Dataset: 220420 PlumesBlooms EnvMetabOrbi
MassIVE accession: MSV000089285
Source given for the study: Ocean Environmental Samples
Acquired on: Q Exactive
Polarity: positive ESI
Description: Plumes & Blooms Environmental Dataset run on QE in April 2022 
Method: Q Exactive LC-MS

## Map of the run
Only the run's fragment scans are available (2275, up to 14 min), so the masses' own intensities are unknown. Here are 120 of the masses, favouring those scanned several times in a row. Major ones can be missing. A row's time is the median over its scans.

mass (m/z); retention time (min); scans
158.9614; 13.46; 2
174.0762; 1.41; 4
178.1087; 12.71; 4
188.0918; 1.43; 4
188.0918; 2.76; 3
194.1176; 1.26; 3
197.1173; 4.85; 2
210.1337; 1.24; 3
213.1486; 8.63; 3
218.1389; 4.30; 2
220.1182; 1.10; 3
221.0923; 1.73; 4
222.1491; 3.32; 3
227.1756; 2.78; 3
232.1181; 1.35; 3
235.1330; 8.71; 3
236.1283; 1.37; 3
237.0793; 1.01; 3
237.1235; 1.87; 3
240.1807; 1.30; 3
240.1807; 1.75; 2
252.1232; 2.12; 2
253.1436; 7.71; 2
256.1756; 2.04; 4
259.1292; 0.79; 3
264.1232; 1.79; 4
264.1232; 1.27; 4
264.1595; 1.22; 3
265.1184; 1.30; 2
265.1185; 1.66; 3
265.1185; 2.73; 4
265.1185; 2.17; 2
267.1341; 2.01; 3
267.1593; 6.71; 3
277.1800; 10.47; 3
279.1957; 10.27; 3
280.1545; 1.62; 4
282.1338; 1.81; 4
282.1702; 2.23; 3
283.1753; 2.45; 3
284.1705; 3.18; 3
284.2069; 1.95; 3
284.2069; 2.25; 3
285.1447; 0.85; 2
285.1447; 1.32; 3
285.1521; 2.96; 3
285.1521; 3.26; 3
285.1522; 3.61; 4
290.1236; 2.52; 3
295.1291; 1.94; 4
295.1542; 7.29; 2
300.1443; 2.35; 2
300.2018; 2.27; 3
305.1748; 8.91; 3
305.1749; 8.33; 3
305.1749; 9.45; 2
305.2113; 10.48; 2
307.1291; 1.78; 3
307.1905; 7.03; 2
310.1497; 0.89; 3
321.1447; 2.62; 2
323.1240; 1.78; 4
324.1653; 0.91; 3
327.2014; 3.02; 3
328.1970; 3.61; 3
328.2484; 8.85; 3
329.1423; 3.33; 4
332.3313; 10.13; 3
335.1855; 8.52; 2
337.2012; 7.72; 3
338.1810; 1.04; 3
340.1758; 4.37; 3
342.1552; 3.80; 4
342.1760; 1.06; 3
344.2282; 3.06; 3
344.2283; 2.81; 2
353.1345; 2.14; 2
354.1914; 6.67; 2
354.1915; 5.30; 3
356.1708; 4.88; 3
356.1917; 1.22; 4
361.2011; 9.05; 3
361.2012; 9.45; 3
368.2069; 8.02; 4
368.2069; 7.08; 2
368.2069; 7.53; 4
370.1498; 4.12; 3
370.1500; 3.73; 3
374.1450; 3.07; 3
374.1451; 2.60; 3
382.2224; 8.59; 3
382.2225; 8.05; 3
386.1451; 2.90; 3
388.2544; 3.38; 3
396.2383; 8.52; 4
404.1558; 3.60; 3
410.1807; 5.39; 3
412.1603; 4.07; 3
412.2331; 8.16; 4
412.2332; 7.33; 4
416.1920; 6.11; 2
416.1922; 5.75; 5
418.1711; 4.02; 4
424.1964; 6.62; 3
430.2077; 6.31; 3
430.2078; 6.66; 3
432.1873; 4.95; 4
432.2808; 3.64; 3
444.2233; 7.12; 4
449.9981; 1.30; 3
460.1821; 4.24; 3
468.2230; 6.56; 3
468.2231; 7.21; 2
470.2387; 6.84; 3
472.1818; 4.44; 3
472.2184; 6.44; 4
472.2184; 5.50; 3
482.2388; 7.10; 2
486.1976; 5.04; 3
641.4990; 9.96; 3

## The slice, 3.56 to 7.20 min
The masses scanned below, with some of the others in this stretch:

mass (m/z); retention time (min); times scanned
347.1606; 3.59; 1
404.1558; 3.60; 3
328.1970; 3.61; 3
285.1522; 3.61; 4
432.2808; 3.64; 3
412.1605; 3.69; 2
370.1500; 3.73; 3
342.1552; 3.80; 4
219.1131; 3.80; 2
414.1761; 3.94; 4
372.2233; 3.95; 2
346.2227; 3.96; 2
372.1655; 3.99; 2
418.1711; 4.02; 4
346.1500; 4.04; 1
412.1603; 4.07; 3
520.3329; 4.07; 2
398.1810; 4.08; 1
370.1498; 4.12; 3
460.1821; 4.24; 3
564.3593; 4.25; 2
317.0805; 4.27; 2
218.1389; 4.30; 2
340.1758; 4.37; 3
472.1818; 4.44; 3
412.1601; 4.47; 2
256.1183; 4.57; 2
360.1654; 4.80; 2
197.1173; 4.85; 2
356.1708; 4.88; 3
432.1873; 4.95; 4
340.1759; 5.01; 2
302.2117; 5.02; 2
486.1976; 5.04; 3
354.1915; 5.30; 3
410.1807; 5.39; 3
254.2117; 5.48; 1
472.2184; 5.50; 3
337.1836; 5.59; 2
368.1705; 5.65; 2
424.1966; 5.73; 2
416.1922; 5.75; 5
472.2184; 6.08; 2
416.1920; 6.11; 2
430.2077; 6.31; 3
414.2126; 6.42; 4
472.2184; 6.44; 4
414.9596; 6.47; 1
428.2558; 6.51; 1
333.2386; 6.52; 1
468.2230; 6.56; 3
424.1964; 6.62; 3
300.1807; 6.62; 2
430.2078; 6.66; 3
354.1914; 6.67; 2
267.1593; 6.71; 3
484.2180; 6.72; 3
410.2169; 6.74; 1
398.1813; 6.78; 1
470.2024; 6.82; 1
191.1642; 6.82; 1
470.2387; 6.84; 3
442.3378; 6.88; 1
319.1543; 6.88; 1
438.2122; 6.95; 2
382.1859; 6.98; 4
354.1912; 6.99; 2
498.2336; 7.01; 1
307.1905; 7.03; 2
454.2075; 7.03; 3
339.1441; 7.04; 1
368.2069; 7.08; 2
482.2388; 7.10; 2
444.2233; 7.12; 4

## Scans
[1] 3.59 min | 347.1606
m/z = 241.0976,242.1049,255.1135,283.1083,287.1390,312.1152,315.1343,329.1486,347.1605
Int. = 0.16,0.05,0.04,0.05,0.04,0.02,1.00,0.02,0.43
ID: [M+H]+ of C18H22N2O5; a weak lead is COc1cc(-c2nc3c(n2O)C(=O)CC(C)(C)C3)cc(OC)c1OC or something close to it. (p = 0.52).
Peak assignments: 241.0976 C14H13N2O2+ (loss of C4H10O3); 283.1083 C16H15N2O3+; 315.1343 C17H19N2O4+ (loss of CH4O); 347.1605 precursor

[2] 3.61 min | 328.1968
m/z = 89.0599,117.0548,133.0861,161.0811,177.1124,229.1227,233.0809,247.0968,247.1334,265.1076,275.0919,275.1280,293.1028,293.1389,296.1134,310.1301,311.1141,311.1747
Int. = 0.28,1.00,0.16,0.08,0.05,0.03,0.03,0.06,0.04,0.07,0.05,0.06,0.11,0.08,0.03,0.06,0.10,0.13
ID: [M+NH4]+ of C13H26O8; a weak lead is COC(=O)COCCOCCOCCOCCOCCO or something close to it. (p = 0.52).
Structure candidates for C13H26O8 [M+NH4]+, most likely first: COC(=O)COCCOCCOCCOCCOCCO: 0.24; not listed: 0.76
Peak assignments: 89.0599 C4H9O2+; 117.0548 C5H9O3+; 161.0811 C7H13O4+; 177.1124 C8H17O4+ (loss of C5H13NO4)

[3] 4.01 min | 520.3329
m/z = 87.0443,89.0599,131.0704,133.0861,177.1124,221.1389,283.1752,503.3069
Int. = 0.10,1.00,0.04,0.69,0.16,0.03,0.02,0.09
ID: C22H46O12, seen as [M+NH4]+. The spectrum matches undecaethylene glycol, O(CCOCCOCCO)CCOCCOCCOCCOCCOCCOCCOCCO (MSI level 2). A positional isomer or stereoisomer could give the same spectrum. Class: Organic oxygen compounds > Organooxygen compounds.
Peak assignments: 87.0443 C4H7O2+; 89.0599 C4H9O2+; 131.0704 C6H11O3+; 177.1124 C8H17O4+; 221.1389 C10H21O5+; 503.3069 C22H47O12+ (loss of NH3)

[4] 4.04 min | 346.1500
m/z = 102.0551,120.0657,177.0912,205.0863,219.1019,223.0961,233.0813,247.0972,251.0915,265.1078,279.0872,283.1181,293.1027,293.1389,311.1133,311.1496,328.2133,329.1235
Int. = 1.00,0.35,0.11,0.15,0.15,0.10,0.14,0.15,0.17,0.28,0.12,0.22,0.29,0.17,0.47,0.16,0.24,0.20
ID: Ion formula C15H24NO8+; adduct and structure open. (p = 1.00).
Peak assignments: 177.0912 C11H13O2+ (loss of C4H11NO6); 205.0863 C12H13O3+; 219.1019 C13H15O3+; 223.0961 C12H15O4+ (loss of C3H9NO4); 233.0813 C13H13O4+; 247.0972 C14H15O4+; 251.0915 C13H15O5+; 265.1078 C14H17O5+; 279.0872 C14H15O6+; 283.1181 C14H19O6+ (loss of CH5NO2); 293.1027 C15H17O6+ (loss of 2 H2O + NH3); 311.1133 C15H19O7+ (loss of H2O + NH3); 329.1235 C15H21O8+ (loss of NH3)

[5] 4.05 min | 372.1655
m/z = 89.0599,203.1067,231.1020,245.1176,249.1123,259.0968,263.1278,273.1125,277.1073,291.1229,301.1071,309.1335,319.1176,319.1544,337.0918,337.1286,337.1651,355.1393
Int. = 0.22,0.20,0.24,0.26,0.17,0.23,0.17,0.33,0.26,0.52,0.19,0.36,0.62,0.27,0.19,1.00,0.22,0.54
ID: Likely formula C17H22O8 ([M+NH4]+, ion C17H26NO8+). (p = 0.98).
Peak assignments: 89.0599 C4H9O2+; 203.1067 C13H15O2+ (loss of C4H11NO6); 231.1020 C14H15O3+; 245.1176 C15H17O3+; 249.1123 C14H17O4+ (loss of C3H9NO4); 259.0968 C15H15O4+; 263.1278 C15H19O4+ (loss of C2H7NO4); 273.1125 C16H17O4+; 277.1073 C15H17O5+; 291.1229 C16H19O5+; 301.1071 C17H17O5+; 309.1335 C16H21O6+ (loss of CH5NO2); 319.1176 C17H19O6+ (loss of 2 H2O + NH3); 337.1286 C17H21O7+ (loss of H2O + NH3); 355.1393 C17H23O8+ (loss of NH3)

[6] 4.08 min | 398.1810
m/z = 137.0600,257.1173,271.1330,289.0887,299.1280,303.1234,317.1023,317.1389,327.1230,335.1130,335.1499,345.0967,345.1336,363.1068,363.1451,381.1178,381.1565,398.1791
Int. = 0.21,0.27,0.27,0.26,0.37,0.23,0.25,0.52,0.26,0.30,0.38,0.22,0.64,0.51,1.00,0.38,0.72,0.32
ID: Likely formula C19H24O8 ([M+NH4]+, ion C19H28NO8+). (p = 0.97).
Peak assignments: 137.0600 C8H9O2+; 257.1173 C16H17O3+; 271.1330 C17H19O3+; 299.1280 C18H19O4+; 303.1234 C17H19O5+; 317.1023 C17H17O6+; 317.1389 C18H21O5+; 327.1230 C19H19O5+; 335.1130 C17H19O7+; 335.1499 C18H23O6+ (loss of CH5NO2); 345.1336 C19H21O6+ (loss of 2 H2O + NH3); 363.1451 C19H23O7+ (loss of H2O + NH3); 398.1791 precursor

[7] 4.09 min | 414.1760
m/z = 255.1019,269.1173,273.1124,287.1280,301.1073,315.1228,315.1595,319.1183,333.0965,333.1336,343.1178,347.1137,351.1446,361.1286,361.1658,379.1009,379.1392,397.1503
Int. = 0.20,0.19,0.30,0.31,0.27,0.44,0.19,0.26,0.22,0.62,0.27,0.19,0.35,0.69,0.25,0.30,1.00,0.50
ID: Likely formula C19H24O9 ([M+NH4]+, ion C19H28NO9+). (p = 0.98).
Peak assignments: 255.1019 C16H15O3+; 269.1173 C17H17O3+; 273.1124 C16H17O4+; 287.1280 C17H19O4+; 301.1073 C17H17O5+; 315.1228 C18H19O5+; 319.1183 C17H19O6+; 333.0965 C17H17O7+; 333.1336 C18H21O6+; 343.1178 C19H19O6+; 347.1137 C18H19O7+; 351.1446 C18H23O7+ (loss of CH5NO2); 361.1286 C19H21O7+ (loss of 2 H2O + NH3); 379.1392 C19H23O8+ (loss of H2O + NH3); 397.1503 C19H25O9+ (loss of NH3)

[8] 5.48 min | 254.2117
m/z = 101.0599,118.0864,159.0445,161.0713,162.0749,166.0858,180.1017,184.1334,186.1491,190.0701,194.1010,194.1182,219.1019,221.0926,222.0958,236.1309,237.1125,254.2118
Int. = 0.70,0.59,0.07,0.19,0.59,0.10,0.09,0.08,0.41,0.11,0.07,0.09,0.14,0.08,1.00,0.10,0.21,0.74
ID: Losses from the precursor: C5H8 to 186.1491. Low-mass fragments fit 118.0864 C5H12NO2+, 101.0599 C5H9O2+. Formula: undetermined. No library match.

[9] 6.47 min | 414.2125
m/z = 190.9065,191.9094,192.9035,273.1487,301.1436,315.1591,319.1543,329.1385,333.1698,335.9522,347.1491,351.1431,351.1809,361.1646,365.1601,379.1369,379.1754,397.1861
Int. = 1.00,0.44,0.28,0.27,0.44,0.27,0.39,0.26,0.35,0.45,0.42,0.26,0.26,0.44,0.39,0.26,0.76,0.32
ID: Likely formula C20H28O8 ([M+NH4]+, ion C20H32NO8+). (p = 0.98).
Peak assignments: 273.1487 C17H21O3+; 301.1436 C18H21O4+; 315.1591 C19H23O4+; 319.1543 C18H23O5+; 329.1385 C19H21O5+; 333.1698 C19H25O5+; 347.1491 C19H23O6+; 351.1809 C19H27O6+ (loss of CH5NO2); 361.1646 C20H25O6+ (loss of 2 H2O + NH3); 365.1601 C19H25O7+; 379.1754 C20H27O7+ (loss of H2O + NH3); 397.1861 C20H29O8+ (loss of NH3)

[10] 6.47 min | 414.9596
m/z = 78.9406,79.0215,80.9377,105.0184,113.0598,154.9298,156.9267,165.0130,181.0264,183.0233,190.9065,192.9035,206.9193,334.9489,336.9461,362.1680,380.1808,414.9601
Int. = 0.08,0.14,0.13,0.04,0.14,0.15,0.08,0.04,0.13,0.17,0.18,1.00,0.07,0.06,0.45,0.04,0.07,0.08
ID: Likely inorganic or metal-containing ion. (p = 0.80)

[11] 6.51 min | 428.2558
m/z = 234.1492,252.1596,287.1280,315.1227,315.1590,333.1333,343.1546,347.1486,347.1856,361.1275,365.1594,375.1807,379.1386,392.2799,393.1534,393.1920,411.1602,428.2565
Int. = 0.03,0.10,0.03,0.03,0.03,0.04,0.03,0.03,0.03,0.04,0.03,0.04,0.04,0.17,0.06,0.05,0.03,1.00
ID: Losses from the precursor: HCl to 392.2799. Formula: undetermined. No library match.

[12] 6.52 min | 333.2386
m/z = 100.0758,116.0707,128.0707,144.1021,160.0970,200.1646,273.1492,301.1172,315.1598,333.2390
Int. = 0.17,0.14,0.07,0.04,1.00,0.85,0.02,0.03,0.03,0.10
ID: Ion formula probably C16H33N2O5+. Another ion of the same compound would help confirm this. (p = 0.55).
Peak assignments: 100.0758 C5H10NO+; 116.0707 C5H10NO2+; 128.0707 C6H10NO2+; 160.0970 C7H14NO3+ (loss of C9H19NO2); 200.1646 C11H22NO2+ (loss of C5H11NO3); 333.2390 precursor

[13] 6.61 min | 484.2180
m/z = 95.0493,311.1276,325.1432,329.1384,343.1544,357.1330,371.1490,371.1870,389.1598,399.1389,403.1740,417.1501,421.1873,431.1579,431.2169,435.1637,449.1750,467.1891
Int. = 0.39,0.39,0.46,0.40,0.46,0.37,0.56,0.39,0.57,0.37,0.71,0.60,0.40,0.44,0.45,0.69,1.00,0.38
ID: Ion formula C23H34NO10+; adduct and structure open. (p = 1.00).
Peak assignments: 95.0493 C6H7O+; 325.1432 C20H21O4+; 343.1544 C20H23O5+; 357.1330 C20H21O6+; 371.1490 C21H23O6+; 389.1598 C21H25O7+; 421.1873 C22H29O8+ (loss of CH5NO2)

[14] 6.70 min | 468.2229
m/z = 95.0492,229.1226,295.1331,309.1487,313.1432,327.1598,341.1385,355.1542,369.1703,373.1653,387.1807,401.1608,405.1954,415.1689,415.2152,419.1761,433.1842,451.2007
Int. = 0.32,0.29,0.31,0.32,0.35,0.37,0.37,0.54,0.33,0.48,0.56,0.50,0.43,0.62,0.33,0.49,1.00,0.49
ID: Likely formula C23H30O9 ([M+NH4]+, ion C23H34NO9+). (p = 0.93).
Peak assignments: 95.0492 C6H7O+; 229.1226 C15H17O2+; 309.1487 C20H21O3+; 327.1598 C20H23O4+; 341.1385 C20H21O5+; 355.1542 C21H23O5+; 369.1703 C22H25O5+; 373.1653 C21H25O6+; 387.1807 C22H27O6+; 401.1608 C22H25O7+

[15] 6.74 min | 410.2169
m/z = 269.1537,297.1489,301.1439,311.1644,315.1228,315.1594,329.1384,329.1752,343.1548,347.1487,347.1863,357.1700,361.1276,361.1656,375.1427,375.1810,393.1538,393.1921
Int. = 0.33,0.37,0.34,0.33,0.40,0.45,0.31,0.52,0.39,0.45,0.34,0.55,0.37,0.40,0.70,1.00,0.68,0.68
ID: Losses from the precursor: H2O + NH3 to 375.1810. Formula: undetermined. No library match.

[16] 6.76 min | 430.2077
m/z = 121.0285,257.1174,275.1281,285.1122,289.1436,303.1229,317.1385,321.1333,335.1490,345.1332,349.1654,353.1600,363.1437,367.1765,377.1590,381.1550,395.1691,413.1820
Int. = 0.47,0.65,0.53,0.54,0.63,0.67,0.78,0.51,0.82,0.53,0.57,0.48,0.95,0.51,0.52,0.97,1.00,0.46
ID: Likely formula C20H28O9 ([M+NH4]+, ion C20H32NO9+). (p = 0.98).
Peak assignments: 121.0285 C7H5O2+; 285.1122 C17H17O4+; 289.1436 C17H21O4+; 303.1229 C17H19O5+; 317.1385 C18H21O5+; 321.1333 C17H21O6+; 335.1490 C18H23O6+; 345.1332 C19H21O6+; 349.1654 C19H25O6+; 353.1600 C18H25O7+ (loss of C2H7NO2); 363.1437 C19H23O7+; 367.1765 C19H27O7+ (loss of CH5NO2); 377.1590 C20H25O7+ (loss of 2 H2O + NH3); 381.1550 C19H25O8+; 413.1820 C20H29O9+ (loss of NH3)

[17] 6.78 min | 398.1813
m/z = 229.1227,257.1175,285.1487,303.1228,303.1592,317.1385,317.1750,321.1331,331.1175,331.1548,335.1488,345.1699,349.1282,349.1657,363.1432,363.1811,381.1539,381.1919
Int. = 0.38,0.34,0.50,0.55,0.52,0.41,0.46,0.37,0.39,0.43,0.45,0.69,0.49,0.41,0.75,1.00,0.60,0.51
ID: Likely formula C19H24O8 ([M+NH4]+, ion C19H28NO8+). (p = 0.96).
Peak assignments: 229.1227 C15H17O2+ (loss of C4H11NO6); 257.1175 C16H17O3+; 285.1487 C18H21O3+; 303.1228 C17H19O5+; 303.1592 C18H23O4+ (loss of CH5NO4); 317.1385 C18H21O5+; 321.1331 C17H21O6+ (loss of C2H7NO2); 331.1175 C18H19O6+; 335.1488 C18H23O6+ (loss of CH5NO2); 349.1282 C18H21O7+; 363.1432 C19H23O7+ (loss of H2O + NH3); 381.1539 C19H25O8+ (loss of NH3)

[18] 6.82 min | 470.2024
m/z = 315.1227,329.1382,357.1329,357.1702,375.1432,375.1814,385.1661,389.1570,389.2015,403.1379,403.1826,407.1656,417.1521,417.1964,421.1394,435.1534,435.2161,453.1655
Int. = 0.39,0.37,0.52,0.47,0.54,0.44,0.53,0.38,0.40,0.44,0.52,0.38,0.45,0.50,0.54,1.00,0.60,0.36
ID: Likely formula C22H28O10 ([M+NH4]+, ion C22H32NO10+). (p = 0.93).
Peak assignments: 329.1382 C19H21O5+; 357.1329 C20H21O6+; 357.1702 C21H25O5+; 375.1432 C20H23O7+; 375.1814 C21H27O6+ (loss of CH5NO4)

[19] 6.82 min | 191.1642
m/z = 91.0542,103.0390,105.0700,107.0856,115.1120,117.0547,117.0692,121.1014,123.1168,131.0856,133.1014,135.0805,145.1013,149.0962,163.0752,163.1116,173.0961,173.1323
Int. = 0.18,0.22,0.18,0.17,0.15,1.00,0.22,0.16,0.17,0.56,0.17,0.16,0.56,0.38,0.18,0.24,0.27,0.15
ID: Likely formula C10H22O3 ([M+H]+, ion C10H23O3+). Some main peaks are unassigned, so the spectrum may be mixed.

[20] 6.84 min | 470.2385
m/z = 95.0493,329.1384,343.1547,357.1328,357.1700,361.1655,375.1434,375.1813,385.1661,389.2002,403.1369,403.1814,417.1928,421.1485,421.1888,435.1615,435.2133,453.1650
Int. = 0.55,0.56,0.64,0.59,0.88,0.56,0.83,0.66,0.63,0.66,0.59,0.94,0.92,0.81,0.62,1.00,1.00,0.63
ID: Likely formula C23H32O9 ([M+NH4]+, ion C23H36NO9+).

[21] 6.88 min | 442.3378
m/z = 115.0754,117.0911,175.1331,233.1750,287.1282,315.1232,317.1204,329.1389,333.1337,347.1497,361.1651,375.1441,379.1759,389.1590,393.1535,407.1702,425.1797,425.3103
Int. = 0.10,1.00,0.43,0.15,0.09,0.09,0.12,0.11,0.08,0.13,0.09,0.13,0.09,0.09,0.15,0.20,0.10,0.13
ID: Likely PPG (7), CC(O)COC(C)COC(C)COC(C)COC(C)COC(C)COC(C)CO or a close isomer (C21H44O8, [M+NH4]+). (p = 0.76). Class: Organooxygen compounds.
Structure candidates for C21H44O8 [M+NH4]+, most likely first: PPG (7), CC(O)COC(C)COC(C)COC(C)COC(C)COC(C)COC(C)CO: 0.16; not listed: 0.84
Peak assignments: 115.0754 C6H11O2+; 117.0911 C6H13O2+; 175.1331 C9H19O3+; 233.1750 C12H25O4+; 425.3103 C21H45O8+ (loss of NH3)

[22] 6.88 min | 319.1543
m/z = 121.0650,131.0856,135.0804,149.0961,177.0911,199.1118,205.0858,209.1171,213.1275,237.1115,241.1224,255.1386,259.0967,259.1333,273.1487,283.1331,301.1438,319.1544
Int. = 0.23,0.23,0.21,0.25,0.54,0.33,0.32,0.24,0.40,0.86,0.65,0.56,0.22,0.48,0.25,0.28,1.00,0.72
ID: Likely formula C18H22O5 ([M+H]+, ion C18H23O5+). (p = 0.86).
Peak assignments: 121.0650 C8H9O+ (loss of C10H14O4); 131.0856 C10H11+ (loss of C8H12O5); 135.0804 C9H11O+ (loss of C9H12O4); 149.0961 C10H13O+ (loss of C8H10O4); 177.0911 C11H13O2+ (loss of C7H10O3); 199.1118 C14H15O+ (loss of C4H8O4); 205.0858 C12H13O3+ (loss of C6H10O2); 209.1171 C12H17O3+ (loss of C6H6O2); 213.1275 C15H17O+ (loss of C3H6O4); 237.1115 C13H17O4+ (loss of C5H6O); 241.1224 C16H17O2+ (loss of C2H6O3); 255.1386 C17H19O2+ (loss of CH2O2 + H2O); 259.0967 C15H15O4+ (loss of C3H8O); 259.1333 C16H19O3+ (loss of C2H4O2); 273.1487 C17H21O3+ (loss of CH2O2); 283.1331 C18H19O3+ (loss of 2 H2O); 301.1438 C18H21O4+ (loss of H2O); 319.1544 precursor

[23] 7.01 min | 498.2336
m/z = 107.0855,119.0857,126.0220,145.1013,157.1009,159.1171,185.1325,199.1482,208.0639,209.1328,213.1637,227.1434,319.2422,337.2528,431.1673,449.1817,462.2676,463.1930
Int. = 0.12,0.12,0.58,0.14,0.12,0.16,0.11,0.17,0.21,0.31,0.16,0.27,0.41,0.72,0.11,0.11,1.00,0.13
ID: Ion formula C24H36NO10+; adduct and structure open. A better scan would help confirm this. Some main peaks are unassigned, so the spectrum may be mixed.

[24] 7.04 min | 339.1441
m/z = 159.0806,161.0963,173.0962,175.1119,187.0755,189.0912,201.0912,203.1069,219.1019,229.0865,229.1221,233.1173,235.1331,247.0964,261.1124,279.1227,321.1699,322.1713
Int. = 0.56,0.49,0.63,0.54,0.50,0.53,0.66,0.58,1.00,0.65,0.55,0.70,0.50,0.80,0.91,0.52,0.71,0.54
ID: Likely formula C17H22O7 ([M+H]+, ion C17H23O7+). (p = 0.87).
Peak assignments: 159.0806 C11H11O+ (loss of C6H12O6); 161.0963 C11H13O+ (loss of C6H10O6); 173.0962 C12H13O+ (loss of C5H10O6); 175.1119 C12H15O+ (loss of C5H8O6); 187.0755 C12H11O2+ (loss of C5H12O5); 189.0912 C12H13O2+ (loss of C5H10O5); 201.0912 C13H13O2+ (loss of C4H10O5); 203.1069 C13H15O2+ (loss of C4H8O5); 219.1019 C13H15O3+ (loss of C4H8O4); 229.0865 C14H13O3+; 229.1221 C15H17O2+ (loss of C2H6O5); 233.1173 C14H17O3+ (loss of C3H6O4); 235.1331 C14H19O3+ (loss of C3H4O4); 247.0964 C14H15O4+ (loss of C3H8O3); 261.1124 C15H17O4+ (loss of C2H6O3); 279.1227 C15H19O5+ (loss of C2H4O2)

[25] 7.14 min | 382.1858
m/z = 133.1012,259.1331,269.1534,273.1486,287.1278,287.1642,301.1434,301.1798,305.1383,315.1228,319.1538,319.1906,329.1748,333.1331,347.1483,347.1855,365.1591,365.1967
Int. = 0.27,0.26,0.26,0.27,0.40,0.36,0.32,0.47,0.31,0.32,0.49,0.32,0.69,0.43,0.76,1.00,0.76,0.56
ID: Likely formula C19H24O7 ([M+NH4]+, ion C19H28NO7+). (p = 0.93).
Peak assignments: 259.1331 C16H19O3+ (loss of C3H9NO4); 269.1534 C18H21O2+; 273.1486 C17H21O3+ (loss of C2H7NO4); 287.1278 C17H19O4+; 287.1642 C18H23O3+ (loss of CH5NO4); 301.1434 C18H21O4+; 305.1383 C17H21O5+ (loss of C2H7NO2); 315.1228 C18H19O5+; 319.1538 C18H23O5+ (loss of CH5NO2); 333.1331 C18H21O6+; 347.1483 C19H23O6+ (loss of H2O + NH3); 365.1591 C19H25O7+ (loss of NH3)

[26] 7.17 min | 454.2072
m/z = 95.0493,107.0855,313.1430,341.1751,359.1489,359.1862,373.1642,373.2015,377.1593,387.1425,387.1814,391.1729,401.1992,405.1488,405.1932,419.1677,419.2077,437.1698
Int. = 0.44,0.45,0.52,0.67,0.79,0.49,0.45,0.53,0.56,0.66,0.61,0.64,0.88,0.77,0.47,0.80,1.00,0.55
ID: Likely formula C22H28O9 ([M+NH4]+, ion C22H32NO9+). (p = 0.87).
Peak assignments: 95.0493 C6H7O+; 107.0855 C8H11+; 313.1430 C19H21O4+; 341.1751 C21H25O4+; 359.1489 C20H23O6+; 359.1862 C21H27O5+ (loss of CH5NO4); 373.1642 C21H25O6+; 377.1593 C20H25O7+ (loss of C2H7NO2)

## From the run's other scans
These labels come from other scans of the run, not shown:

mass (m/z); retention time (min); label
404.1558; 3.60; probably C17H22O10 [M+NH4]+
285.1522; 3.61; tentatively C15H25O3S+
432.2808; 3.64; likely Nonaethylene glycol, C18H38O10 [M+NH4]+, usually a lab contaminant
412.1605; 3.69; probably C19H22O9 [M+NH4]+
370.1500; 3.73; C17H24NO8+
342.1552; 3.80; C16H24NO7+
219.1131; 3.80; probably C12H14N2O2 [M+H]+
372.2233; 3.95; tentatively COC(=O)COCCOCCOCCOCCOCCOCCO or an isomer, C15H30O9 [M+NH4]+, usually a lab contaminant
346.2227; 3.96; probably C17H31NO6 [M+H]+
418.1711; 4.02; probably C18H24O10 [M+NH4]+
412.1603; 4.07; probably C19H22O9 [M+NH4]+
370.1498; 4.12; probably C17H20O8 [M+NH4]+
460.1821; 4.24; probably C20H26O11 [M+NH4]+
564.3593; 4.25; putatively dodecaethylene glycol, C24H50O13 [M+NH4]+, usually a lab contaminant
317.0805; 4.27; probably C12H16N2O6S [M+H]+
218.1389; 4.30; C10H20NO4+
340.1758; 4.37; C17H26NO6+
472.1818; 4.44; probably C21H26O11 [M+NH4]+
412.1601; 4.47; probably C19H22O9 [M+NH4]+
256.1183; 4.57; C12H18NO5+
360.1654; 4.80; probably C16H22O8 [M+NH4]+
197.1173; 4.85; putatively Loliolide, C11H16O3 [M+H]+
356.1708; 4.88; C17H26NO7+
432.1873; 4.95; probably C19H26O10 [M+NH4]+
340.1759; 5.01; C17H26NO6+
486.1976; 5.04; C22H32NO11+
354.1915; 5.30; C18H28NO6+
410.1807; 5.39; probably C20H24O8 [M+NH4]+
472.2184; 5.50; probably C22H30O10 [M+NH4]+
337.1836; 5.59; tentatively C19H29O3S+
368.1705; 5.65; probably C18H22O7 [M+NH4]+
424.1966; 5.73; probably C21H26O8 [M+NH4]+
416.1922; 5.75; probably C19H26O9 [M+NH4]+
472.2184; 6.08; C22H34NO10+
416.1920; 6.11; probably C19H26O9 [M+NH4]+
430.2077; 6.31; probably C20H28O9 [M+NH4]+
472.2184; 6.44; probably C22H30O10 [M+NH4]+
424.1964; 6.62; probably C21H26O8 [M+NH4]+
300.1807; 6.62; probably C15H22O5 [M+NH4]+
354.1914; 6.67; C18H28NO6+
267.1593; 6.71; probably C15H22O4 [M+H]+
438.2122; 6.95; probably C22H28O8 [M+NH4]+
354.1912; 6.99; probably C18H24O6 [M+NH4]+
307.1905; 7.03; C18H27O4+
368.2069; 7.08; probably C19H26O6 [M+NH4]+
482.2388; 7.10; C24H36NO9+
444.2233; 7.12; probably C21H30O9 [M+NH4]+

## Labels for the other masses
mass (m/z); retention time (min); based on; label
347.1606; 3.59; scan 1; tentatively COc1cc(-c2nc3c(n2O)C(=O)CC(C)(C)C3)cc(OC)c1OC or an isomer, C18H22N2O5 [M+H]+
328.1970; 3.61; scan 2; tentatively COC(=O)COCCOCCOCCOCCOCCO or an isomer, C13H26O8 [M+NH4]+, usually a lab contaminant
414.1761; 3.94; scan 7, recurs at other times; probably C19H24O9 [M+NH4]+ (perhaps background, or a peak's tail)
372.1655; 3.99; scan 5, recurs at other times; probably C17H22O8 [M+NH4]+ (perhaps background, or a peak's tail)
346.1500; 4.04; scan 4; C15H24NO8+
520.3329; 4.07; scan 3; putatively undecaethylene glycol, C22H46O12 [M+NH4]+, usually a lab contaminant
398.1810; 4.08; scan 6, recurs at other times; probably C19H24O8 [M+NH4]+ (perhaps background, or a peak's tail)
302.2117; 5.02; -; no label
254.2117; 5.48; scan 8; no label
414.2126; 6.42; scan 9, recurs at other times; probably C20H28O8 [M+NH4]+ (perhaps background, or a peak's tail)
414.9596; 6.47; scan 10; probably an inorganic or metal-containing ion
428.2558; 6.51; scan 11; no label
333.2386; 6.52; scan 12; tentatively C16H33N2O5+
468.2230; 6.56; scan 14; probably C23H30O9 [M+NH4]+
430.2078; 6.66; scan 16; probably C20H28O9 [M+NH4]+
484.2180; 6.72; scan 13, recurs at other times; C23H34NO10+ (perhaps background, or a peak's tail)
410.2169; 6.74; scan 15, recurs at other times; no label (perhaps background, or a peak's tail)
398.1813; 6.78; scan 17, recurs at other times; probably C19H24O8 [M+NH4]+ (perhaps background, or a peak's tail)
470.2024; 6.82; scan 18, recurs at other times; probably C22H28O10 [M+NH4]+ (perhaps background, or a peak's tail)
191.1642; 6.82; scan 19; probably C10H22O3 [M+H]+ (the spectrum may be mixed)
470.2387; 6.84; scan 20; probably C23H32O9 [M+NH4]+
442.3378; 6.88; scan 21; likely PPG (7) or an isomer, C21H44O8 [M+NH4]+, usually a lab contaminant
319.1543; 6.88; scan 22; probably C18H22O5 [M+H]+
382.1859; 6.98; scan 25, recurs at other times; probably C19H24O7 [M+NH4]+ (perhaps background, or a peak's tail)
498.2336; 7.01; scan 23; probably C24H36NO10+ (the spectrum may be mixed)
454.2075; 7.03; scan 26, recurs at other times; probably C22H28O9 [M+NH4]+ (perhaps background, or a peak's tail)
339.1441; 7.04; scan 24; probably C17H22O7 [M+H]+